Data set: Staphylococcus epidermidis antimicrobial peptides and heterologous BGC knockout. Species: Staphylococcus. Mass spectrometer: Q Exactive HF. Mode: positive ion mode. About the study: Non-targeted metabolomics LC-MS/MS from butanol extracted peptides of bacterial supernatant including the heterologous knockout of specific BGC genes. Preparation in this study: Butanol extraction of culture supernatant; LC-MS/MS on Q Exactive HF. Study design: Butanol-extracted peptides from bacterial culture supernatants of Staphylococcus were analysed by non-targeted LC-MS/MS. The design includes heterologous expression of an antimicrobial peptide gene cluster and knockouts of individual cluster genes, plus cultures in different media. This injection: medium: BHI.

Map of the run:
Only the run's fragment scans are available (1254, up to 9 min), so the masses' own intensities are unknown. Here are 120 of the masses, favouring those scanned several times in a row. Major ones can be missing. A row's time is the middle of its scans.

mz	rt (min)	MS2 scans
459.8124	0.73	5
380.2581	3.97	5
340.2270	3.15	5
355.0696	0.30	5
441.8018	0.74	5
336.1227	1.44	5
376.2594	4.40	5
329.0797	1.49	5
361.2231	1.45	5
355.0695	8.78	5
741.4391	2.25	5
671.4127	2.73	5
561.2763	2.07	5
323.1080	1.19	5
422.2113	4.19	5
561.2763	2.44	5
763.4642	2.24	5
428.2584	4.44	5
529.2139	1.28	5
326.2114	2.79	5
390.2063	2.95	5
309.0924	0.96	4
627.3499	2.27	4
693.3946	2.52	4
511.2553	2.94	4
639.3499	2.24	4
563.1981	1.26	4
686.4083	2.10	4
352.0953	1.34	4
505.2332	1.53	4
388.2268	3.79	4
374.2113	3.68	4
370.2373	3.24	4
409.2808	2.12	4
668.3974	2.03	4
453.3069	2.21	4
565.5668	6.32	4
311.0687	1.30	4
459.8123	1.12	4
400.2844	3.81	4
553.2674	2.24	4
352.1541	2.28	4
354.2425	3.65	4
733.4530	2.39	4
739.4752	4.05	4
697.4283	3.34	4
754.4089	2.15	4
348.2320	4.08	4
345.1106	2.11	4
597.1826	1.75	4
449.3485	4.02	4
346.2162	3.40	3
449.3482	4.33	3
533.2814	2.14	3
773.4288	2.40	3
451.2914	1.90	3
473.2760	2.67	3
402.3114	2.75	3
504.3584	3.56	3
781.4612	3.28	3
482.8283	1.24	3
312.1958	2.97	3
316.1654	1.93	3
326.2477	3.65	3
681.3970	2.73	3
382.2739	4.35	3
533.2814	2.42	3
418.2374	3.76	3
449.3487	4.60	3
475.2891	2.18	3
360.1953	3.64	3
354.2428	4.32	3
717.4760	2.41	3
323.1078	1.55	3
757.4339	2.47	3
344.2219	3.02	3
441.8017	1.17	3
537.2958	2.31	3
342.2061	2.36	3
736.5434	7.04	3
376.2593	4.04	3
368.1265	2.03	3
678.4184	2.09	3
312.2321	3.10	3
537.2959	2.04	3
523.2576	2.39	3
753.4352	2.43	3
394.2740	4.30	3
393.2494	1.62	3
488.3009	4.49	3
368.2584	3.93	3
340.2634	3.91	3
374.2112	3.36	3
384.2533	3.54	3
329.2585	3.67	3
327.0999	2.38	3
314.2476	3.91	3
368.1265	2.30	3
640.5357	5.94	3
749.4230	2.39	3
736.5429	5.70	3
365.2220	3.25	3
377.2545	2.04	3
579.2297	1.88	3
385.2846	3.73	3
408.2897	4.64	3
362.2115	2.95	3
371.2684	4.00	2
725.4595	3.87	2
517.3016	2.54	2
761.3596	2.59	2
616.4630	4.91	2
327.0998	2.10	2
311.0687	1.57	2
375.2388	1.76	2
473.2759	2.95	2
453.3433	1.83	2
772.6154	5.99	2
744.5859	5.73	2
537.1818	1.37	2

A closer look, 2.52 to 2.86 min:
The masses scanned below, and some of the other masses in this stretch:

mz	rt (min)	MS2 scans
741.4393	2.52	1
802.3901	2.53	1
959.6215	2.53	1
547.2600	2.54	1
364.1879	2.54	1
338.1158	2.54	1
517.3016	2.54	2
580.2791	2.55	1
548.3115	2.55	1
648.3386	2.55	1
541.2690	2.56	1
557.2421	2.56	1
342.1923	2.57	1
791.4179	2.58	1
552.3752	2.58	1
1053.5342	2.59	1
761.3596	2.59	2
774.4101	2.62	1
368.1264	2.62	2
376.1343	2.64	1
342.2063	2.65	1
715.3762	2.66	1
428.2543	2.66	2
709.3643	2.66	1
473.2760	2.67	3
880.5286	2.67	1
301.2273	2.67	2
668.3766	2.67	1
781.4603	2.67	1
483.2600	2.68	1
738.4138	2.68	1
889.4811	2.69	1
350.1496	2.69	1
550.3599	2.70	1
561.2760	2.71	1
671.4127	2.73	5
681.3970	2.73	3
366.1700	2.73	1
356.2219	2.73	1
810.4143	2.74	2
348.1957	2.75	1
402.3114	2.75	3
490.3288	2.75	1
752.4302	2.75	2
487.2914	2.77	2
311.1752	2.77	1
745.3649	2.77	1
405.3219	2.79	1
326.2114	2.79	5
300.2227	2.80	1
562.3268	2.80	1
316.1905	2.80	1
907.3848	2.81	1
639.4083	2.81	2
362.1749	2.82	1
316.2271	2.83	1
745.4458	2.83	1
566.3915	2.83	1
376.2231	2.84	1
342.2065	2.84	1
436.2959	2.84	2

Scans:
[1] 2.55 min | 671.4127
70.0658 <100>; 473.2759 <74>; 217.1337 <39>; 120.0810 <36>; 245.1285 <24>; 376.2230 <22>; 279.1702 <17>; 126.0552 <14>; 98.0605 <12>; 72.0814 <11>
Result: [M+H]+ of C35H54N6O7; a weak lead is CC(C)CC(NC(=O)C(Cc1ccccc1)NC(=O)C1CCCN1C(=O)C1CCCN1C(=O)C(NC(=O)C(N)C(C)C)C(C)C)C(=O)O or something close to it. Class: Polypeptides.
Assigned peaks: 473.2759 C25H37N4O5+ | 279.1702 C15H23N2O3+ | 245.1285 C14H17N2O2+ | 217.1337 C13H17N2O+ | 126.0552 C6H8NO2+ | 120.0810 C8H10N+ | 98.0605 C5H8NO+ | 72.0814 C4H10N+ | 70.0658 C4H8N+

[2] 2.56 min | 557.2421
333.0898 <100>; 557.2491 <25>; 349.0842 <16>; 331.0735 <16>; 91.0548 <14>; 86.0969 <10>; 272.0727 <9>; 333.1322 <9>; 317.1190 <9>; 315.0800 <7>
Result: Low-mass fragments fit 91.0548 C7H7+, 86.0969 C5H12N+. No formula scored well. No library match.

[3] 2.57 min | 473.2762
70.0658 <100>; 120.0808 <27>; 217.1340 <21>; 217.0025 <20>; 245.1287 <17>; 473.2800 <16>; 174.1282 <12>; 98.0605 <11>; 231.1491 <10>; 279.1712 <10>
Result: Likely formula C25H36N4O5 ([M+H]+, ion C25H37N4O5+). Class: Polypeptides.
Chance of each structure for C25H36N4O5 [M+H]+: 0.16 CC(C)CC(NC(=O)C(Cc1ccccc1)NC(=O)C1CCCN1C(=O)C1CCCN1)C(=O)O (in silico) | 0.07 CCC(C)C(NC(=O)C(Cc1ccccc1)NC(=O)C1CCCN1C(=O)C1CCCN1)C(=O)O (in silico) | 0.77 none of these
Assigned peaks: 473.2800 C25H37N4O5+ (precursor) | 279.1712 C15H23N2O3+ | 245.1287 C14H17N2O2+ | 231.1491 C14H19N2O+ | 217.1340 C13H17N2O+ | 174.1282 C12H16N+ | 120.0808 C8H10N+ | 98.0605 C5H8NO+ | 70.0658 C4H8N+

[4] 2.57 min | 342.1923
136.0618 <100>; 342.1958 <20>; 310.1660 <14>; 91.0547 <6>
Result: Losses from the precursor: CH4O to 310.1660. Formula candidates: C18H24N5O2+ 0.79. If right, neutral C18H23N5O2, [M+H]+. Assuming C18H24N5O2+: assigned product ions: 136.0618 C5H6N5+, 91.0547 C7H7+. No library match.

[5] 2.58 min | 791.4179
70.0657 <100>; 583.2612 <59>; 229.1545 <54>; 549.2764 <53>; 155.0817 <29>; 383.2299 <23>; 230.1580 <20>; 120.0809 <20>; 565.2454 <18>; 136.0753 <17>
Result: Tentative composition C41H56N7O9+. The selected precursor is its M+1 isotope peak.

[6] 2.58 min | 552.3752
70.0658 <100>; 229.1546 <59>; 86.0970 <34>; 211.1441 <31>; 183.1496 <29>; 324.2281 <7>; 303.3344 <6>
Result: Likely formula C28H49N5O6 ([M+H]+, ion C28H50N5O6+). Class: Carboxylic acids and derivatives.
Chance of each structure for C28H49N5O6 [M+H]+: 0.22 CC(C)CC(N)C(=O)N1CCCC1C(=O)NC(CC(C)C)C(=O)N1CCCC1C(=O)NC(CC(C)C)C(=O)O | 0.14 CCC(C)C(N)C(=O)N1CCCC1C(=O)NC(C(=O)N1CCCC1C(=O)NC(C(=O)O)C(C)CC)C(C)CC (in silico) | 0.64 none of these
Assigned peaks: 324.2281 C17H30N3O3+ | 229.1546 C11H21N2O3+ | 211.1441 C11H19N2O2+ | 183.1496 C10H19N2O+ | 86.0970 C5H12N+ | 70.0658 C4H8N+

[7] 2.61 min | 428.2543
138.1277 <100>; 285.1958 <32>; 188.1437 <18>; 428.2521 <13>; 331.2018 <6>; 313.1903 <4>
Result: Likely formula C24H33N3O4 ([M+H]+, ion C24H34N3O4+). Class: Carboxylic acids and derivatives.
Assigned peaks: 428.2521 C24H34N3O4+ (precursor) | 331.2018 C19H27N2O3+ loss of C5H7NO | 188.1437 C13H18N+ | 138.1277 C9H16N+

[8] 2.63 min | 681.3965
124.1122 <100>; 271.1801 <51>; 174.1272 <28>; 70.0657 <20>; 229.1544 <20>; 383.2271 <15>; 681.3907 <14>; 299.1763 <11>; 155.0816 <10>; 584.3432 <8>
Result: Likely formula C36H52N6O7 ([M+H]+, ion C36H53N6O7+).
Assigned peaks: 681.3907 C36H53N6O7+ (precursor) | 299.1763 C18H23N2O2+ | 271.1801 C15H21N5+• | 229.1544 C11H21N2O3+ | 155.0816 C7H11N2O2+ | 124.1122 C8H14N+ | 70.0657 C4H8N+

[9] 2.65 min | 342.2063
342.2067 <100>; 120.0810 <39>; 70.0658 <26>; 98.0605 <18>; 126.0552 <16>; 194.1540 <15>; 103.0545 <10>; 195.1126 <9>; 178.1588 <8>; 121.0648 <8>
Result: Composition C21H28NO3+; not identified further.
Assigned peaks: 342.2067 C21H28NO3+ (precursor) | 194.1540 C12H20NO+ | 178.1588 C12H20N+ | 126.0552 C6H8NO2+ | 121.0648 C8H9O+ | 120.0810 C8H10N+ | 103.0545 C8H7+ | 98.0605 C5H8NO+ | 70.0658 C4H8N+

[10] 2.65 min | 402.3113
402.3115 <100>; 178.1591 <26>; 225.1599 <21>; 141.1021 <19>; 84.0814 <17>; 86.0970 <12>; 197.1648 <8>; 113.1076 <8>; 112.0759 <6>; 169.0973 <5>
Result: Low-mass fragments fit 169.0973 C8H13N2O2+, 113.1076 C6H13N2+, 112.0759 C6H10NO+, 86.0970 C5H12N+, 84.0814 C5H10N+. No formula scored well. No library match.

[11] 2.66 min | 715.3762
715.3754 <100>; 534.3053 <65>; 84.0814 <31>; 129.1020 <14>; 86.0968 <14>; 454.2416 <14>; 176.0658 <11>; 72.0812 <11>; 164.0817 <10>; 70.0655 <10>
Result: Elutes with scan 1, and the two masses fit one molecule, C35H54N6O7, as [M+H]+ there and [M+2Na-H]+ here. Going by this scan only: Low-mass fragments fit 86.0968 C5H12N+, 84.0814 C5H10N+, 72.0812 C4H10N+, 70.0655 C4H8N+. No formula scored well. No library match.

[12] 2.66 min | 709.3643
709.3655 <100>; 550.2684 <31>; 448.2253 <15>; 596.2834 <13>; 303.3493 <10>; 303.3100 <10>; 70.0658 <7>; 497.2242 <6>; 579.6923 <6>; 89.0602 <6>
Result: Low-mass fragments fit 89.0602 C4H9O2+, 70.0658 C4H8N+. No formula scored well. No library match.

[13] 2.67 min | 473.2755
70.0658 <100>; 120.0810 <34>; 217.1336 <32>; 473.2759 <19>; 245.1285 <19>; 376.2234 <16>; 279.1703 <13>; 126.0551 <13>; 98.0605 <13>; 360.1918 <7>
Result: Likely formula C25H36N4O5 ([M+H]+, ion C25H37N4O5+). Class: Polypeptides.
Chance of each structure for C25H36N4O5 [M+H]+: 0.16 CC(C)CC(NC(=O)C(Cc1ccccc1)NC(=O)C1CCCN1C(=O)C1CCCN1)C(=O)O (in silico) | 0.07 CCC(C)C(NC(=O)C(Cc1ccccc1)NC(=O)C1CCCN1C(=O)C1CCCN1)C(=O)O (in silico) | 0.77 none of these
Assigned peaks: 473.2759 C25H37N4O5+ (precursor) | 376.2234 C20H30N3O4+ loss of C5H7NO | 360.1918 C19H26N3O4+ | 279.1703 C15H23N2O3+ | 245.1285 C14H17N2O2+ | 217.1336 C13H17N2O+ | 126.0551 C6H8NO2+ | 120.0810 C8H10N+ | 98.0605 C5H8NO+ | 70.0658 C4H8N+

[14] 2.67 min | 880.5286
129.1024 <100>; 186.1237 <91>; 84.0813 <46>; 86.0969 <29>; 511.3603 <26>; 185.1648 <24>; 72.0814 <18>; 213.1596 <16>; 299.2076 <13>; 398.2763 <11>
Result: Low-mass fragments fit 129.1024 C6H13N2O+, 86.0969 C5H12N+, 84.0813 C5H10N+, 72.0814 C4H10N+. No formula scored well. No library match.

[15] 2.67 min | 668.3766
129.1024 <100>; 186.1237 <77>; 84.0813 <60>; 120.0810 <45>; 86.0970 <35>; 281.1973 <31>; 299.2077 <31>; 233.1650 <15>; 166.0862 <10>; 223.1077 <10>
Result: Likely formula C34H49N7O7 ([M+H]+, ion C34H50N7O7+). Class: Polypeptides.
Assigned peaks: 299.2077 C14H27N4O3+ | 233.1650 C14H21N2O+ | 223.1077 C11H15N2O3+ | 186.1237 C8H16N3O2+ | 166.0862 C9H12NO2+ | 129.1024 C6H13N2O+ | 120.0810 C8H10N+ | 86.0970 C5H12N+ | 84.0813 C5H10N+

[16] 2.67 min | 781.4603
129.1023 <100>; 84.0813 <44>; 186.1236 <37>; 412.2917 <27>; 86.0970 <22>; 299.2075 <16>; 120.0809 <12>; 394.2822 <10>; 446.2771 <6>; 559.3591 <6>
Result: Low-mass fragments fit 129.1023 C6H13N2O+, 120.0809 C8H10N+, 86.0970 C5H12N+, 84.0813 C5H10N+. No formula scored well. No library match.

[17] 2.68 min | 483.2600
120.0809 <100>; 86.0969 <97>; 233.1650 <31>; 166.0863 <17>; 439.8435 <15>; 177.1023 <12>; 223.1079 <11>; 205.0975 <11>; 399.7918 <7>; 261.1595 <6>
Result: Likely formula C26H34N4O5 ([M+H]+, ion C26H35N4O5+). Class: Polypeptides.
Chance of each structure for C26H34N4O5 [M+H]+: 0.12 CC(C)CC(N)C(=O)NC(Cc1ccccc1)C(=O)NCC(=O)NC(Cc1ccccc1)C(=O)O (in silico) | 0.03 CC(C)CC(NC(=O)C(N)Cc1ccccc1)C(=O)NCC(=O)NC(Cc1ccccc1)C(=O)O (in silico) | 0.85 none of these
Assigned peaks: 233.1650 C14H21N2O+ | 223.1079 C11H15N2O3+ | 205.0975 C11H13N2O2+ | 177.1023 C10H13N2O+ | 166.0863 C9H12NO2+ | 120.0809 C8H10N+ | 86.0969 C5H12N+

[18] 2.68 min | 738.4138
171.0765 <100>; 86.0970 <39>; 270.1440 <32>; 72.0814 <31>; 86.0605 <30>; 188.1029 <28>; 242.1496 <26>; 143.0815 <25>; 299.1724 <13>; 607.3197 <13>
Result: Low-mass fragments fit 171.0765 C7H11N2O3+, 143.0815 C6H11N2O2+, 86.0970 C5H12N+, 86.0605 C4H8NO+, 72.0814 C4H10N+. No formula scored well. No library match.

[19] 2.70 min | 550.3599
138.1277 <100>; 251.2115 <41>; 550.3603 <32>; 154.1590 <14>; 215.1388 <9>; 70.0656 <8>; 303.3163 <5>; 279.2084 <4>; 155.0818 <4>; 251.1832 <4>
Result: Low-mass fragments fit 154.1590 C10H20N+, 138.1277 C9H16N+, 70.0656 C4H8N+. No formula scored well. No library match.

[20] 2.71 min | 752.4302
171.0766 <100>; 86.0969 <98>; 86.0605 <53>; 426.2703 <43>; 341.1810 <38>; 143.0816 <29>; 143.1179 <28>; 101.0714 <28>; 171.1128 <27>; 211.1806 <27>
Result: Formula candidates: C36H63N3NaO12+ 0.70. If right, neutral C36H63N3O12, [M+Na]+. Assuming C36H63N3NaO12+: peaks explained: 426.2703 C19H40NO9+, 341.1810 C14H29O9+, 211.1806 C12H23N2O+, 171.1128 C8H15N2O2+, 171.0766 C7H11N2O3+, 143.1179 C7H15N2O+, 143.0816 C6H11N2O2+, 101.0714 C4H9N2O+, 86.0969 C5H12N+, 86.0605 C4H8NO+. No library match.

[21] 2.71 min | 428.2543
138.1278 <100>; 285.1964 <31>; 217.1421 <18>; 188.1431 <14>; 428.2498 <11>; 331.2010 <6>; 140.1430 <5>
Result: Likely formula C24H33N3O4 ([M+H]+, ion C24H34N3O4+). Class: Carboxylic acids and derivatives.
Assigned peaks: 285.1964 C18H25N2O+ | 188.1431 C13H18N+ | 140.1430 C9H18N+ | 138.1278 C9H16N+

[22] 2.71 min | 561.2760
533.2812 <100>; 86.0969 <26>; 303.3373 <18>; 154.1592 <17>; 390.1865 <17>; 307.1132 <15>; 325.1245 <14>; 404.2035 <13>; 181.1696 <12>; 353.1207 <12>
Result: Low-mass fragments fit 154.1592 C10H20N+, 86.0969 C5H12N+. No formula scored well. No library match.

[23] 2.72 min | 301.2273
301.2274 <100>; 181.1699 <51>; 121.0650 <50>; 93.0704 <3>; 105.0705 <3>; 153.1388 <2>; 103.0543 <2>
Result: Likely formula C19H28N2O ([M+H]+, ion C19H29N2O+).
Assigned peaks: 301.2274 C19H29N2O+ (precursor) | 181.1699 C11H21N2+ | 153.1388 C9H17N2+ | 121.0650 C8H9O+ | 105.0705 C8H9+ | 103.0543 C8H7+ | 93.0704 C7H9+

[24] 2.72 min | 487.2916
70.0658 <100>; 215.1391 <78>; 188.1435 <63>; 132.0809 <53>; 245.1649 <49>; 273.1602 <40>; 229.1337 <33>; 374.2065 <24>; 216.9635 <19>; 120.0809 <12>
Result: Likely formula C26H38N4O5 ([M+H]+, ion C26H39N4O5+). This scan alone may not settle the call.
Assigned peaks: 273.1602 C16H21N2O2+ | 245.1649 C15H21N2O+ | 229.1337 C14H17N2O+ | 215.1391 C10H19N2O3+ | 188.1435 C13H18N+ | 132.0809 C9H10N+ | 120.0809 C8H10N+ | 70.0658 C4H8N+

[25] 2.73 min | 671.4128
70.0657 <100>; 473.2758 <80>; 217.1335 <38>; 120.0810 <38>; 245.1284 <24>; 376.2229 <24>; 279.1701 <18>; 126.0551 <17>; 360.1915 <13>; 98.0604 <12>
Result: [M+H]+ of C35H54N6O7; a weak lead is CC(C)CC(NC(=O)C(Cc1ccccc1)NC(=O)C1CCCN1C(=O)C1CCCN1C(=O)C(NC(=O)C(N)C(C)C)C(C)C)C(=O)O or something close to it. Class: Polypeptides.
Assigned peaks: 473.2758 C25H37N4O5+ | 376.2229 C18H28N6O3+• | 360.1915 C17H24N6O3+• | 245.1284 C14H17N2O2+ | 217.1335 C13H17N2O+ | 126.0551 C6H8NO2+ | 120.0810 C8H10N+ | 98.0604 C5H8NO+ | 70.0657 C4H8N+

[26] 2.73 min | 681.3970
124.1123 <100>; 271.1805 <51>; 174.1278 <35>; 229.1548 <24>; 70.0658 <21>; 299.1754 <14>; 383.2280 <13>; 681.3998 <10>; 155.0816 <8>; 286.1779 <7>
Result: Likely formula C36H52N6O7 ([M+H]+, ion C36H53N6O7+).
Assigned peaks: 681.3998 C36H53N6O7+ (precursor) | 299.1754 C18H23N2O2+ | 271.1805 C17H23N2O+ | 229.1548 C11H21N2O3+ | 174.1278 C12H16N+ | 155.0816 C7H11N2O2+ | 124.1123 C8H14N+ | 70.0658 C4H8N+

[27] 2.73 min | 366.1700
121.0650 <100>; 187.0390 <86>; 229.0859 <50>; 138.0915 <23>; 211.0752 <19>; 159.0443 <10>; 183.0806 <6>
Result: Composition C22H24NO4+; not identified further.
Assigned peaks: 229.0859 C14H13O3+ | 211.0752 C14H11O2+ | 187.0390 C11H7O3+ | 183.0806 C13H11O+ | 159.0443 C10H7O2+ | 138.0915 C8H12NO+ | 121.0650 C8H9O+

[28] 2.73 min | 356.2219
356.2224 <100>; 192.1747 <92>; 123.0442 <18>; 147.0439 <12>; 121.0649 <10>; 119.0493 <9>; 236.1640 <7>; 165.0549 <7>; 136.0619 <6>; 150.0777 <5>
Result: Composition C22H30NO3+; not identified further.
Assigned peaks: 356.2224 C22H30NO3+ (precursor) | 192.1747 C13H22N+ | 165.0549 C9H9O3+ | 147.0439 C9H7O2+ | 123.0442 C7H7O2+ | 121.0649 C8H9O+ | 119.0493 C8H7O+

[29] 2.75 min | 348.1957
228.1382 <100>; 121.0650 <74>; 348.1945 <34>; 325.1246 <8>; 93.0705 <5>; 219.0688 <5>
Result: Tentative composition C23H26NO2+.
Chance of each structure for C23H25NO2 [M+H]+: 0.14 4-[2-[2-(2-benzylphenoxy)ethylamino]ethyl]phenol, Oc1ccc(CCNCCOc2ccccc2Cc2ccccc2)cc1 | 0.86 none of these
Assigned peaks: 348.1945 C23H26NO2+ (precursor) | 228.1382 C15H18NO+ | 121.0650 C8H9O+ | 93.0705 C7H9+

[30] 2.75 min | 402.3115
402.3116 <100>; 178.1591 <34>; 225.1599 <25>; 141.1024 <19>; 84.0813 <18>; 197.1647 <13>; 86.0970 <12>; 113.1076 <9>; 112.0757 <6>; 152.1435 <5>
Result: Tentative composition C24H40N3O2+. Another ion of the same compound would help confirm this.
Assigned peaks: 402.3116 C24H40N3O2+ (precursor) | 225.1599 C12H21N2O2+ | 197.1647 C11H21N2O+ | 178.1591 C12H20N+ | 152.1435 C10H18N+ | 141.1024 C7H13N2O+ | 113.1076 C6H13N2+ | 112.0757 C6H10NO+ | 86.0970 C5H12N+ | 84.0813 C5H10N+

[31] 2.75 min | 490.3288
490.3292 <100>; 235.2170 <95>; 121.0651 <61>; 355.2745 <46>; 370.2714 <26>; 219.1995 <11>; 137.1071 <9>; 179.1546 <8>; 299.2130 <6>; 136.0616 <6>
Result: Low-mass fragments fit 121.0651 C8H9O+. No formula scored well. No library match.

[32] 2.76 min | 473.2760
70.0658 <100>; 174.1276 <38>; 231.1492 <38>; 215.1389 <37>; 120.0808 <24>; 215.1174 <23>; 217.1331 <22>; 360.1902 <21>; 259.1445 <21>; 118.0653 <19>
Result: Tentative composition C25H37N4O5+.
Assigned peaks: 259.1445 C15H19N2O2+ | 231.1492 C14H19N2O+ | 215.1389 C10H19N2O3+ | 174.1276 C12H16N+ | 120.0808 C8H10N+ | 118.0653 C8H8N+ | 70.0658 C4H8N+

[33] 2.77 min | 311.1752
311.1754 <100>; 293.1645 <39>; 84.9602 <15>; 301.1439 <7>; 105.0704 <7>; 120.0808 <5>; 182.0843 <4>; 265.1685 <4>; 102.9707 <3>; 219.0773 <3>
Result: Composition C19H23N2O2+; not identified further.

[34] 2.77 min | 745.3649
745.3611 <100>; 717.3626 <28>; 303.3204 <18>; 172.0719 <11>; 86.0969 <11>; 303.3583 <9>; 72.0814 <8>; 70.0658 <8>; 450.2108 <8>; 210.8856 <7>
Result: Low-mass fragments fit 172.0719 C6H10N3O3+, 86.0969 C5H12N+, 72.0814 C4H10N+, 70.0658 C4H8N+. No formula scored well. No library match.

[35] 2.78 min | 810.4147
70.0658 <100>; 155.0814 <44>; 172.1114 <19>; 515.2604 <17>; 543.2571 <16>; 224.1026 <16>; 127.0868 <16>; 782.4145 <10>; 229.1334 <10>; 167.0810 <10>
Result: Low-mass fragments fit 127.0868 C6H11N2O+, 70.0658 C4H8N+. No formula scored well. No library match.

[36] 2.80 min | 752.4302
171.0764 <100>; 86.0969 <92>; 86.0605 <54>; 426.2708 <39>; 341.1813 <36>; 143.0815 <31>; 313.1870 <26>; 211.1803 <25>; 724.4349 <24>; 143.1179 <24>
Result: Low-mass fragments fit 171.0764 C7H11N2O3+, 143.1179 C7H15N2O+, 143.0815 C6H11N2O2+, 86.0969 C5H12N+, 86.0605 C4H8NO+. No formula scored well. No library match.

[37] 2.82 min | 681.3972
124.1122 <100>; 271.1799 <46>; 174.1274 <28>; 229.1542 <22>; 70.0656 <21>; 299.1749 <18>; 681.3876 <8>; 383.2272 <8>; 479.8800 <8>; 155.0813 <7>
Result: Likely formula C36H52N6O7 ([M+H]+, ion C36H53N6O7+).
Assigned peaks: 299.1749 C16H21N5O+• | 271.1799 C15H21N5+• | 174.1274 C12H16N+ | 155.0813 C7H11N2O2+ | 124.1122 C8H14N+ | 70.0656 C4H8N+

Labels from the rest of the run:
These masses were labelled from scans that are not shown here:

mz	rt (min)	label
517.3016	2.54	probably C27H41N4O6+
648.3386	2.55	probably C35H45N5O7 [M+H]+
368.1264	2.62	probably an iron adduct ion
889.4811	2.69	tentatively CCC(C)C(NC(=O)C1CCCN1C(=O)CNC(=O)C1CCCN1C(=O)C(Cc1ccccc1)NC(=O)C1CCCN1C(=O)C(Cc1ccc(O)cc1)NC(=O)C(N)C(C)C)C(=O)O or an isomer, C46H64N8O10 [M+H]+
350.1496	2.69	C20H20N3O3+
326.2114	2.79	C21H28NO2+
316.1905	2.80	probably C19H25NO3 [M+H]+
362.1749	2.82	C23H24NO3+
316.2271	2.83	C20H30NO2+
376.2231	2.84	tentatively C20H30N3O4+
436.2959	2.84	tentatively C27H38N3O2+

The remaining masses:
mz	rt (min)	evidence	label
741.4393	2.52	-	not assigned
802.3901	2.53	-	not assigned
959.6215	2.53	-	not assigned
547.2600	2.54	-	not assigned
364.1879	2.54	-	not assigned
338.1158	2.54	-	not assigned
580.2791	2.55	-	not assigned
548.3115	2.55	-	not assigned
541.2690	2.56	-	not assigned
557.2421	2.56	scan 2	not assigned
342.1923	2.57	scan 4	not assigned
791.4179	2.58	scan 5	perhaps an isotope peak of C41H56N7O9+
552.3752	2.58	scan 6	probably C28H49N5O6 [M+H]+
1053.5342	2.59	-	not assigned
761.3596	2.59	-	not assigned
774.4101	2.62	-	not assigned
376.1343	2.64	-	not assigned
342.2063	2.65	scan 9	C21H28NO3+
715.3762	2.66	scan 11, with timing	probably [M+2Na-H]+ of the molecule that gives 671.4127 (C35H54N6O7)
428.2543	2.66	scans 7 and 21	probably C24H33N3O4 [M+H]+
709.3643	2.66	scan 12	not assigned
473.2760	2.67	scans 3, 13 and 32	probably C25H36N4O5 [M+H]+
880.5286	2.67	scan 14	not assigned
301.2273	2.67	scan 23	probably C19H28N2O [M+H]+
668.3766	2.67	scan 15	probably C34H49N7O7 [M+H]+
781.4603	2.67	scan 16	not assigned
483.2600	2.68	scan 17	probably C26H34N4O5 [M+H]+
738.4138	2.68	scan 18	not assigned
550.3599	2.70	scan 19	not assigned
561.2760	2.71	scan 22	not assigned
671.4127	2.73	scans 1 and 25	tentatively CC(C)CC(NC(=O)C(Cc1ccccc1)NC(=O)C1CCCN1C(=O)C1CCCN1C(=O)C(NC(=O)C(N)C(C)C)C(C)C)C(=O)O or an isomer, C35H54N6O7 [M+H]+
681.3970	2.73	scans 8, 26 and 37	probably C36H52N6O7 [M+H]+
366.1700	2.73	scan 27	C22H24NO4+
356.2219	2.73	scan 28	C22H30NO3+
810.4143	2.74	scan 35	not assigned
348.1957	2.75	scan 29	tentatively C23H26NO2+
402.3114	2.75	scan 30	tentatively C24H40N3O2+
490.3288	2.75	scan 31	not assigned
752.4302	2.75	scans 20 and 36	not assigned
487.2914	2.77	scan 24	probably C26H38N4O5 [M+H]+
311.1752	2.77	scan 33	probably C19H23N2O2+
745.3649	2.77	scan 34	not assigned
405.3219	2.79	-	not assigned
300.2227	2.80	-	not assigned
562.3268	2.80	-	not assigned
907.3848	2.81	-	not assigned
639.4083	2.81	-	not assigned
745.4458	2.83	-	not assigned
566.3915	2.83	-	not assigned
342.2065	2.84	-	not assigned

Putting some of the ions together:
- At 2.73 min, 2 masses probably come from one molecule, tentatively CC(C)CC(NC(=O)C(Cc1ccccc1)NC(=O)C1CCCN1C(=O)C1CCCN1C(=O)C(NC(=O)C(N)C(C)C)C(C)C)C(=O)O or an isomer (C35H54N6O7): 671.4127 [M+H]+ and 715.3762 [M+2Na-H]+.